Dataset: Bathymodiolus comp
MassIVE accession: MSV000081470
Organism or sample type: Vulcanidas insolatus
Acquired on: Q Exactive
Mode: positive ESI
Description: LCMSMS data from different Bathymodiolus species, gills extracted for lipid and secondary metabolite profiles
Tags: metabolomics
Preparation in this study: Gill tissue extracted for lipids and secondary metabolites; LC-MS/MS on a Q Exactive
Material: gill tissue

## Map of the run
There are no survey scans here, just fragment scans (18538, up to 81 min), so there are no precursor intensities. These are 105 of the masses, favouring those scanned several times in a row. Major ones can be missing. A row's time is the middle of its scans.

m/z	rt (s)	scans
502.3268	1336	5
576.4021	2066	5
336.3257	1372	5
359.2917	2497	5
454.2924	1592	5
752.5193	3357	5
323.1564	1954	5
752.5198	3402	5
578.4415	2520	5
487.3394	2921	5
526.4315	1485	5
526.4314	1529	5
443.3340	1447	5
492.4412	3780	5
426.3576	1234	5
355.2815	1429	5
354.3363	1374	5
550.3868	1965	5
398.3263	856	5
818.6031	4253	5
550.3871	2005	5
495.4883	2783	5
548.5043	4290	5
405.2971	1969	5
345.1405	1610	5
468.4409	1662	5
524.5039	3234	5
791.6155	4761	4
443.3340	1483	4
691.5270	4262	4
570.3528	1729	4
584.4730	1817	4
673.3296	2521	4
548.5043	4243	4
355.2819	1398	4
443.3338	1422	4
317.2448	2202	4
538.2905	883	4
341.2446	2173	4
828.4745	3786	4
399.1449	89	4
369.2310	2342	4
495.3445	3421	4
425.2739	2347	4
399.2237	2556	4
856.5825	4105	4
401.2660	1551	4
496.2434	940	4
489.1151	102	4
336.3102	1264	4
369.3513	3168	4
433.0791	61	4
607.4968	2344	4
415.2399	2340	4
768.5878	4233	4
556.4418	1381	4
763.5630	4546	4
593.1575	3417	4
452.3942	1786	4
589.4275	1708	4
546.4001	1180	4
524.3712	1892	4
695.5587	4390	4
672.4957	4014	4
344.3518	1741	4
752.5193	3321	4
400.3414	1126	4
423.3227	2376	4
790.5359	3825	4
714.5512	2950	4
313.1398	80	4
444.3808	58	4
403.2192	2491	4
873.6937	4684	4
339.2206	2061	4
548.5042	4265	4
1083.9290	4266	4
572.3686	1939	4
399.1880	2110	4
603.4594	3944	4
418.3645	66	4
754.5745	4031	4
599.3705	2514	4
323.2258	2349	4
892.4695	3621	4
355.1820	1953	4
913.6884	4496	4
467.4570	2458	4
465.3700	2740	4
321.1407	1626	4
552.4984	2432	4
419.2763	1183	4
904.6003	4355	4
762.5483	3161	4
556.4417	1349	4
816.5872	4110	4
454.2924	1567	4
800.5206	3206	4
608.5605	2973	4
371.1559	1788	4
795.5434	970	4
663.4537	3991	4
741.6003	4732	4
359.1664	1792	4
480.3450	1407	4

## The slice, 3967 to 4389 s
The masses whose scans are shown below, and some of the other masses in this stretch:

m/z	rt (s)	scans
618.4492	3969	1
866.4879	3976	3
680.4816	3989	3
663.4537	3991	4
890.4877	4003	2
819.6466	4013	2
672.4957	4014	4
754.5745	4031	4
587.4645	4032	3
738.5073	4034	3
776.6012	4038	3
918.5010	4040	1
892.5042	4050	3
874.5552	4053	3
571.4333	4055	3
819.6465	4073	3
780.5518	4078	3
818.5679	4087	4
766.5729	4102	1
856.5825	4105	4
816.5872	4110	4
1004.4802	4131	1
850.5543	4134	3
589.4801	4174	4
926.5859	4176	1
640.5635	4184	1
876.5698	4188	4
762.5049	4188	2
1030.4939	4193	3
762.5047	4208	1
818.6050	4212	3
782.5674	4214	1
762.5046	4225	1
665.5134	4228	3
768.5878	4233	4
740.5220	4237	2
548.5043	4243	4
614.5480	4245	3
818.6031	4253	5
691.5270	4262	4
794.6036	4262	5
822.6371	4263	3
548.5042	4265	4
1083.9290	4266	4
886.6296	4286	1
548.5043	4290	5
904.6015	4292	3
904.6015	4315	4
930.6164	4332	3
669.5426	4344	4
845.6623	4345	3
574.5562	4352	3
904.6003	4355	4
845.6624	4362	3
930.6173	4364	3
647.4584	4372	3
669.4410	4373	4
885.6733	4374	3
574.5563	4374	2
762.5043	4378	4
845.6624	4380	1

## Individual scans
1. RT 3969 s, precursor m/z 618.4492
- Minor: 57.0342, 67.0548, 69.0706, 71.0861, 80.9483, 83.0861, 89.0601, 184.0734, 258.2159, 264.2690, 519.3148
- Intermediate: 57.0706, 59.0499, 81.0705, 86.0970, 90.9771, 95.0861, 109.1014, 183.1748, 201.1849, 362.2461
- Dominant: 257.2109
The ion is C33H65NO7P+. Estimated probability 0.94. Class: Glycerophospholipids.
Peaks: 362.2461 C18H37NO4P+; 264.2690 C18H34N+; 201.1849 C12H25O2+; 184.0734 C5H15NO4P+; 183.1748 C12H23O+; 109.1014 C8H13+; 95.0861 C7H11+; 86.0970 C5H12N+; 83.0861 C6H11+; 81.0705 C6H9+; 71.0861 C5H11+; 67.0548 C5H7+; 59.0499 C3H7O+; 57.0706 C4H9+; 57.0342 C3H5O+

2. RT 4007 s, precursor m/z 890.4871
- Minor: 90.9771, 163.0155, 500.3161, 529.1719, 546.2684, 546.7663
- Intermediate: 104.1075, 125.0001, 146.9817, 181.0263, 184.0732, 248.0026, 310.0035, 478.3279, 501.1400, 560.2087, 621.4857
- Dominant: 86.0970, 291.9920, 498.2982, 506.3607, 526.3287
Fragments with one fitting formula: 104.1075 C5H14NO+, 86.0970 C5H12N+.

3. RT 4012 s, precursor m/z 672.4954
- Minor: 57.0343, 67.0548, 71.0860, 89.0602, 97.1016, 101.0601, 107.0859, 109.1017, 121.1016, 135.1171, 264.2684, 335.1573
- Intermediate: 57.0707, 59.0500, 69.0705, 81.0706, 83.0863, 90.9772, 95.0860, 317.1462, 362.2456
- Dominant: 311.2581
Tentatively the lipid PE O-32:3 (C37H70NO7P, [M+H]+). Estimated probability 0.54.
Peaks: 362.2456 C18H37NO4P+; 311.2581 C19H35O3+; 135.1171 C10H15+; 121.1016 C9H13+; 109.1017 C8H13+; 107.0859 C8H11+; 101.0601 C5H9O2+; 97.1016 C7H13+; 95.0860 C7H11+; 83.0863 C6H11+; 81.0706 C6H9+; 71.0860 C5H11+; 69.0705 C5H9+; 67.0548 C5H7+; 59.0500 C3H7O+; 57.0707 C4H9+; 57.0343 C3H5O+

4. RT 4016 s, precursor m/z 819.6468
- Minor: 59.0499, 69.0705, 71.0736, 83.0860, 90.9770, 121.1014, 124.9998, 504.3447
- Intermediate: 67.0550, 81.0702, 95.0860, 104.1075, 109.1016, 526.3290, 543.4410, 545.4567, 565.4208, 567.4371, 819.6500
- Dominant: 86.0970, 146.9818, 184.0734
Fragments with one fitting formula: 121.1014 C9H13+, 109.1016 C8H13+, 104.1075 C5H14NO+, 95.0860 C7H11+, 86.0970 C5H12N+, 83.0860 C6H11+, 81.0702 C6H9+, 69.0705 C5H9+, 59.0499 C3H7O+.

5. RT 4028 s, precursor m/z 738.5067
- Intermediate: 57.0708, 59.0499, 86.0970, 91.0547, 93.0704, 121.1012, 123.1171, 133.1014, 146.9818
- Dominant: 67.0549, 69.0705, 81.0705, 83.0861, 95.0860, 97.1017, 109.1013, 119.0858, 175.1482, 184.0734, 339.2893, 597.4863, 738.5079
The ion is C41H73NO8P+. Estimated probability 0.93. Class: Glycerophospholipids.
Peaks: 738.5079 C41H73NO8P+ precursor; 184.0734 C5H15NO4P+; 175.1482 C13H19+; 133.1014 C10H13+; 123.1171 C9H15+; 121.1012 C9H13+; 119.0858 C9H11+; 109.1013 C8H13+; 97.1017 C7H13+; 95.0860 C7H11+; 93.0704 C7H9+; 91.0547 C7H7+; 86.0970 C5H12N+; 83.0861 C6H11+; 81.0705 C6H9+; 69.0705 C5H9+; 67.0549 C5H7+; 59.0499 C3H7O+; 57.0708 C4H9+

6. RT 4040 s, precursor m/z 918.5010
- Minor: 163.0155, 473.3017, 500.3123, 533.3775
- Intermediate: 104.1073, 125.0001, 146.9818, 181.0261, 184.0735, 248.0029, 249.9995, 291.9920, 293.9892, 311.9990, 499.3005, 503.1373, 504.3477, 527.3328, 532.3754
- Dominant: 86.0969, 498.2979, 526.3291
Fragments with one fitting formula: 104.1073 C5H14NO+, 86.0969 C5H12N+.

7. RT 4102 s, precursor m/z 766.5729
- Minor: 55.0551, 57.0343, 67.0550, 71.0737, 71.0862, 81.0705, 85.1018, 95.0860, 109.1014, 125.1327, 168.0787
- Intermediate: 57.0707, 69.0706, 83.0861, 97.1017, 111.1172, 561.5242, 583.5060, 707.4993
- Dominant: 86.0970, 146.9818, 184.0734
Tentative composition C44H81NO7P+. Estimated probability 0.79. Class: Glycerophospholipids.
Peaks: 561.5242 C37H69O3+; 184.0734 C5H15NO4P+; 168.0787 C5H15NO3P+; 111.1172 C8H15+; 97.1017 C7H13+; 95.0860 C7H11+; 86.0970 C5H12N+; 85.1018 C6H13+; 83.0861 C6H11+; 81.0705 C6H9+; 71.0862 C5H11+; 69.0706 C5H9+; 57.0707 C4H9+; 57.0343 C3H5O+; 55.0551 C4H7+

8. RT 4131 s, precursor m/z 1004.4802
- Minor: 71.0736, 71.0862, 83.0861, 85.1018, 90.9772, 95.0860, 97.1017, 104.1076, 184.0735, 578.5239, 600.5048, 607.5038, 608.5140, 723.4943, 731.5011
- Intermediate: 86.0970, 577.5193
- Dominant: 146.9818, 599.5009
Fragments with one fitting formula: 86.0970 C5H12N+, 71.0862 C5H11+.

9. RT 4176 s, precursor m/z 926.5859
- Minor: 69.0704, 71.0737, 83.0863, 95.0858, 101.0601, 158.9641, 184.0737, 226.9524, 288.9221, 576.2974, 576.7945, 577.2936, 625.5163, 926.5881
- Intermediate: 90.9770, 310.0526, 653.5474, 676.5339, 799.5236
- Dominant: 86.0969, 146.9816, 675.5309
Fragments with one fitting formula: 86.0969 C5H12N+, 69.0704 C5H9+.

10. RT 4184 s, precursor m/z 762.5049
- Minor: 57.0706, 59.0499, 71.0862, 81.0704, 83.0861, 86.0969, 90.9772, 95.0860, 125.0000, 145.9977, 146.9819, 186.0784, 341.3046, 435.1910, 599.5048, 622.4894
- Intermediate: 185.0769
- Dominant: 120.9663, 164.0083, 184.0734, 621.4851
Tentative composition C41H74NNaO8P+. Estimated probability 0.74. Class: Glycerophospholipids.
Peaks: 164.0083 C2H8NNaO4P+; 86.0969 C5H12N+; 81.0704 C6H9+; 59.0499 C3H7O+

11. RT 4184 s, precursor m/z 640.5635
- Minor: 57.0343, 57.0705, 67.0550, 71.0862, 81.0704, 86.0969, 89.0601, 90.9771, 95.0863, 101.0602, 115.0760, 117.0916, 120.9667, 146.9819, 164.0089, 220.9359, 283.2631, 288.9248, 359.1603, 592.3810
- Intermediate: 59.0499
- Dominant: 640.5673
Fragments with one fitting formula: 117.0916 C6H13O2+, 115.0760 C6H11O2+, 101.0602 C5H9O2+, 95.0863 C7H11+, 89.0601 C4H9O2+, 86.0969 C5H12N+, 81.0704 C6H9+, 71.0862 C5H11+, 57.0705 C4H9+.

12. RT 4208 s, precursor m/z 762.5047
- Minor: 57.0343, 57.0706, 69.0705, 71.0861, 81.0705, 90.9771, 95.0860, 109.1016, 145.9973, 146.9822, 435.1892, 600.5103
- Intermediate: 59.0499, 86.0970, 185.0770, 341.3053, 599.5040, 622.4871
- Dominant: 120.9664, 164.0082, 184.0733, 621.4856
The ion is C41H74NNaO8P+. Estimated probability 0.93. Class: Glycerophospholipids.
Peaks: 621.4856 C39H66NaO4+; 341.3053 C21H41O3+; 164.0082 C2H8NNaO4P+; 146.9822 C2H5NaO4P+; 95.0860 C7H11+; 86.0970 C5H12N+; 81.0705 C6H9+; 71.0861 C5H11+; 69.0705 C5H9+; 59.0499 C3H7O+; 57.0706 C4H9+

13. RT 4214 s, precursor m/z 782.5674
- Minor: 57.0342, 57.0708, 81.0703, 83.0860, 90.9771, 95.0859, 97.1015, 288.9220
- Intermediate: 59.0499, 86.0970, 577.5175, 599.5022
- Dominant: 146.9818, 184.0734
The ion is C42H82NNaO8P+. Estimated probability 0.95. Class: Glycerophospholipids.
Peaks: 599.5022 C37H68NaO4+; 577.5175 C35H70NaO4+; 146.9818 C2H5NaO4P+; 86.0970 C5H12N+; 59.0499 C3H7O+

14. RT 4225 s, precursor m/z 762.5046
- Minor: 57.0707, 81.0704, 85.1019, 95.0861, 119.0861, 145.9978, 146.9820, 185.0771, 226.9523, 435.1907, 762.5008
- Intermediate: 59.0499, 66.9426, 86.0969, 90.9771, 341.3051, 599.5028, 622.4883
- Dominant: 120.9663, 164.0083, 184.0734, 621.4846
The ion is C41H74NNaO8P+. Estimated probability 0.93. Class: Glycerophospholipids.
Peaks: 762.5008 C41H74NNaO8P+ precursor; 599.5028 C37H68NaO4+; 341.3051 C21H41O3+; 164.0083 C2H8NNaO4P+; 146.9820 C2H5NaO4P+; 145.9978 C2H6NNaO3P+; 119.0861 C9H11+; 95.0861 C7H11+; 86.0969 C5H12N+; 85.1019 C6H13+; 81.0704 C6H9+; 59.0499 C3H7O+; 57.0707 C4H9+

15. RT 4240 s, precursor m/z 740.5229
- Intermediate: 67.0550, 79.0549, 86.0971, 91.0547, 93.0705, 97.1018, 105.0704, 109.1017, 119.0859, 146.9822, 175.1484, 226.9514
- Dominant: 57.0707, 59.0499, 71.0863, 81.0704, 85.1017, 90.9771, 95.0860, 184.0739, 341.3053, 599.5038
The ion is C41H75NO8P+. Estimated probability 0.95. Class: Glycerophospholipids.
Peaks: 599.5038 C39H67O4+; 341.3053 C21H41O3+; 184.0739 C5H15NO4P+; 175.1484 C13H19+; 119.0859 C9H11+; 109.1017 C8H13+; 105.0704 C8H9+; 97.1018 C7H13+; 95.0860 C7H11+; 93.0705 C7H9+; 91.0547 C7H7+; 86.0971 C5H12N+; 85.1017 C6H13+; 81.0704 C6H9+; 79.0549 C6H7+; 71.0863 C5H11+; 67.0550 C5H7+; 59.0499 C3H7O+; 57.0707 C4H9+

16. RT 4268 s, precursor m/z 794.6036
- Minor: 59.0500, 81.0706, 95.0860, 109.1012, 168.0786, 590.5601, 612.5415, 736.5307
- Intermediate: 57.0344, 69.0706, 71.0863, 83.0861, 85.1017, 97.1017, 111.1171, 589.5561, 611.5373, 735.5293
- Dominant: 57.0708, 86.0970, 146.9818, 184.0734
C44H86NNaO7P+ fits the precursor's mass; [M+Na]+ of C44H86NO7P. Structure not assigned.
Peaks: 146.9818 C2H5NaO4P+; 111.1171 C8H15+; 109.1012 C8H13+; 97.1017 C7H13+; 95.0860 C7H11+; 86.0970 C5H12N+; 85.1017 C6H13+; 83.0861 C6H11+; 81.0706 C6H9+; 71.0863 C5H11+; 69.0706 C5H9+; 59.0500 C3H7O+; 57.0708 C4H9+; 57.0344 C3H5O+

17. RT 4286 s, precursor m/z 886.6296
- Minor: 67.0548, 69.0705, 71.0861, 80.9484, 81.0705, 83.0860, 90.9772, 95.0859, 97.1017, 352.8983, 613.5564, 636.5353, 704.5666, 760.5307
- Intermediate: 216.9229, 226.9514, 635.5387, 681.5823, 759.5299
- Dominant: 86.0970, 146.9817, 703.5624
Probably PC 42:5, C50H90NO8P, as [M+Na]+. Estimated probability 0.75.
Peaks: 759.5299 C43H77NaO7P+; 146.9817 C2H5NaO4P+; 97.1017 C7H13+; 86.0970 C5H12N+; 81.0705 C6H9+; 71.0861 C5H11+

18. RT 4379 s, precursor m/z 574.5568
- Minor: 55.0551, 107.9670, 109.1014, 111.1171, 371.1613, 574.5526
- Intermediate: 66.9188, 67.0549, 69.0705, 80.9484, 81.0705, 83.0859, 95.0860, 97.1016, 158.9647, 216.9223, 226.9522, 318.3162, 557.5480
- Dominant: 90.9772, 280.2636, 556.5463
Tentative composition C38H72NO2+. Estimated probability 0.81.
Peaks: 574.5526 C38H72NO2+ precursor; 556.5463 C38H70NO+; 318.3162 C22H40N+; 280.2636 C18H34NO+; 111.1171 C8H15+; 109.1014 C8H13+; 97.1016 C7H13+; 95.0860 C7H11+; 83.0859 C6H11+; 81.0705 C6H9+; 69.0705 C5H9+; 67.0549 C5H7+; 55.0551 C4H7+

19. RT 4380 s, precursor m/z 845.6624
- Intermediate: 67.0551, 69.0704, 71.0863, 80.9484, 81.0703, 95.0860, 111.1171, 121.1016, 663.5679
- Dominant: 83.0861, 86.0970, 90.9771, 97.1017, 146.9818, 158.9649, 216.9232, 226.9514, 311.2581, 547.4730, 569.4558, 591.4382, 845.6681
Fragments with one fitting formula: 121.1016 C9H13+, 111.1171 C8H15+, 97.1017 C7H13+, 95.0860 C7H11+, 86.0970 C5H12N+, 83.0861 C6H11+, 81.0703 C6H9+, 69.0704 C5H9+.

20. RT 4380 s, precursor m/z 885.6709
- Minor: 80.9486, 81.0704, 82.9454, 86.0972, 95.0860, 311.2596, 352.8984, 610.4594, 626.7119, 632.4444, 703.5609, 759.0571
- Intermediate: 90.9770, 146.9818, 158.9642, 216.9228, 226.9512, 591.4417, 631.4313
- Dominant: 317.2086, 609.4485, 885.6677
Fragments with one fitting formula: 95.0860 C7H11+, 86.0972 C5H12N+, 81.0704 C6H9+.

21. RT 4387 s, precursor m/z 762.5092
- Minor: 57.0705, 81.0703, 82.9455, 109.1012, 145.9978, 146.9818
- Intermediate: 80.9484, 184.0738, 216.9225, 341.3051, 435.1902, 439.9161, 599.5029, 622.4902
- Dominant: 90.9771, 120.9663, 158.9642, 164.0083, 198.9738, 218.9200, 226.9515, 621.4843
Fragments with one fitting formula: 109.1012 C8H13+, 81.0703 C6H9+, 57.0705 C4H9+.

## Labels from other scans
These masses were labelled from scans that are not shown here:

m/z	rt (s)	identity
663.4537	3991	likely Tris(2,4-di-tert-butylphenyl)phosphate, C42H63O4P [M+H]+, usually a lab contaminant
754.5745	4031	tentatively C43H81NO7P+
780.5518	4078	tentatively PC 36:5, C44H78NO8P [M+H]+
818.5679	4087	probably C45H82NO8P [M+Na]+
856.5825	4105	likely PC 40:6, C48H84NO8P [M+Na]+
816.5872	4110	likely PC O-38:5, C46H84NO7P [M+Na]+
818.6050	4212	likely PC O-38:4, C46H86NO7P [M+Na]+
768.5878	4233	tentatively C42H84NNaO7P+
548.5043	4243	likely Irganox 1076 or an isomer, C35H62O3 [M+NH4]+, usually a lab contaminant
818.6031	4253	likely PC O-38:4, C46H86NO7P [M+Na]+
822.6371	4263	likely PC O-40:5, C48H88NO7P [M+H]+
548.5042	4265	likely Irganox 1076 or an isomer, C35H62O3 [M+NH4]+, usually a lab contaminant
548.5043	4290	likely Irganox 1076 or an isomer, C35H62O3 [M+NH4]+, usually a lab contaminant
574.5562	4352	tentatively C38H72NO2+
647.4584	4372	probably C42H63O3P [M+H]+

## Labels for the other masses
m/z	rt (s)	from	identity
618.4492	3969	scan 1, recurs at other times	C33H65NO7P+ (perhaps background, or a peak's tail)
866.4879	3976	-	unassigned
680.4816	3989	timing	probably [M+NH4]+ of the molecule that gives 663.4537 (likely Tris(2,4-di-tert-butylphenyl)phosphate), usually a lab contaminant
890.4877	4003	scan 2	unassigned
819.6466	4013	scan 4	unassigned
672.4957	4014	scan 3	tentatively PE O-32:3, C37H70NO7P [M+H]+
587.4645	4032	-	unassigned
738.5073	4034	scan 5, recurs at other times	C41H73NO8P+ (perhaps background, or a peak's tail)
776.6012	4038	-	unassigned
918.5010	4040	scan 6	unassigned
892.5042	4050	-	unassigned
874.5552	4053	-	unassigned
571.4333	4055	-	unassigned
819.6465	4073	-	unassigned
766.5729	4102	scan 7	tentatively C44H81NO7P+
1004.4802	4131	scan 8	unassigned
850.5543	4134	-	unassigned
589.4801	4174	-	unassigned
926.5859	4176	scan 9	unassigned
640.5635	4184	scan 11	unassigned
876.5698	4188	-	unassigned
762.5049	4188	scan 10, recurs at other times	tentatively C41H74NNaO8P+ (perhaps background, or a peak's tail)
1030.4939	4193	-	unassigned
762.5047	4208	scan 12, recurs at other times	C41H74NNaO8P+ (perhaps background, or a peak's tail)
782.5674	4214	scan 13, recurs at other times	C42H82NNaO8P+ (perhaps background, or a peak's tail)
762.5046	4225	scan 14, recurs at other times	C41H74NNaO8P+ (perhaps background, or a peak's tail)
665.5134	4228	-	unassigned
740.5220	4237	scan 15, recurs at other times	C41H75NO8P+ (perhaps background, or a peak's tail)
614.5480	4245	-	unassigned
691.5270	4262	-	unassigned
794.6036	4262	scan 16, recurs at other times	probably C44H86NO7P [M+Na]+ (perhaps background, or a peak's tail)
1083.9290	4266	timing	probably [2M+Na]+ of the molecule that gives 548.5042 (likely Irganox 1076 or an isomer), usually a lab contaminant
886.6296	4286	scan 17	likely PC 42:5, C50H90NO8P [M+Na]+
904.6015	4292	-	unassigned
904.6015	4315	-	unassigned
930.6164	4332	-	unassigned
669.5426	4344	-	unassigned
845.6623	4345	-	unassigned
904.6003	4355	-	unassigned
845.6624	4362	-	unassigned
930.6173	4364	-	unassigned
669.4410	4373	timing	probably [M+Na]+ of the molecule that gives 647.4584 (C42H63O3P)
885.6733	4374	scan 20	unassigned
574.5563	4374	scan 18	tentatively C38H72NO2+
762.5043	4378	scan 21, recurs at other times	unassigned (perhaps background, or a peak's tail)
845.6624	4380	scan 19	unassigned

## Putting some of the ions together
- At 3991 s, 2 masses probably come from one molecule, likely Tris(2,4-di-tert-butylphenyl)phosphate (C42H63O4P), usually a lab contaminant: 663.4537 [M+H]+ and 680.4816 [M+NH4]+.
- At 4265 s, 2 masses probably come from one molecule, likely Irganox 1076 or an isomer (C35H62O3), usually a lab contaminant: 548.5042 [M+NH4]+ and 1083.9290 [2M+Na]+.
- At 4372 s, 2 masses probably come from one molecule, C42H63O3P: 647.4584 [M+H]+ and 669.4410 [M+Na]+.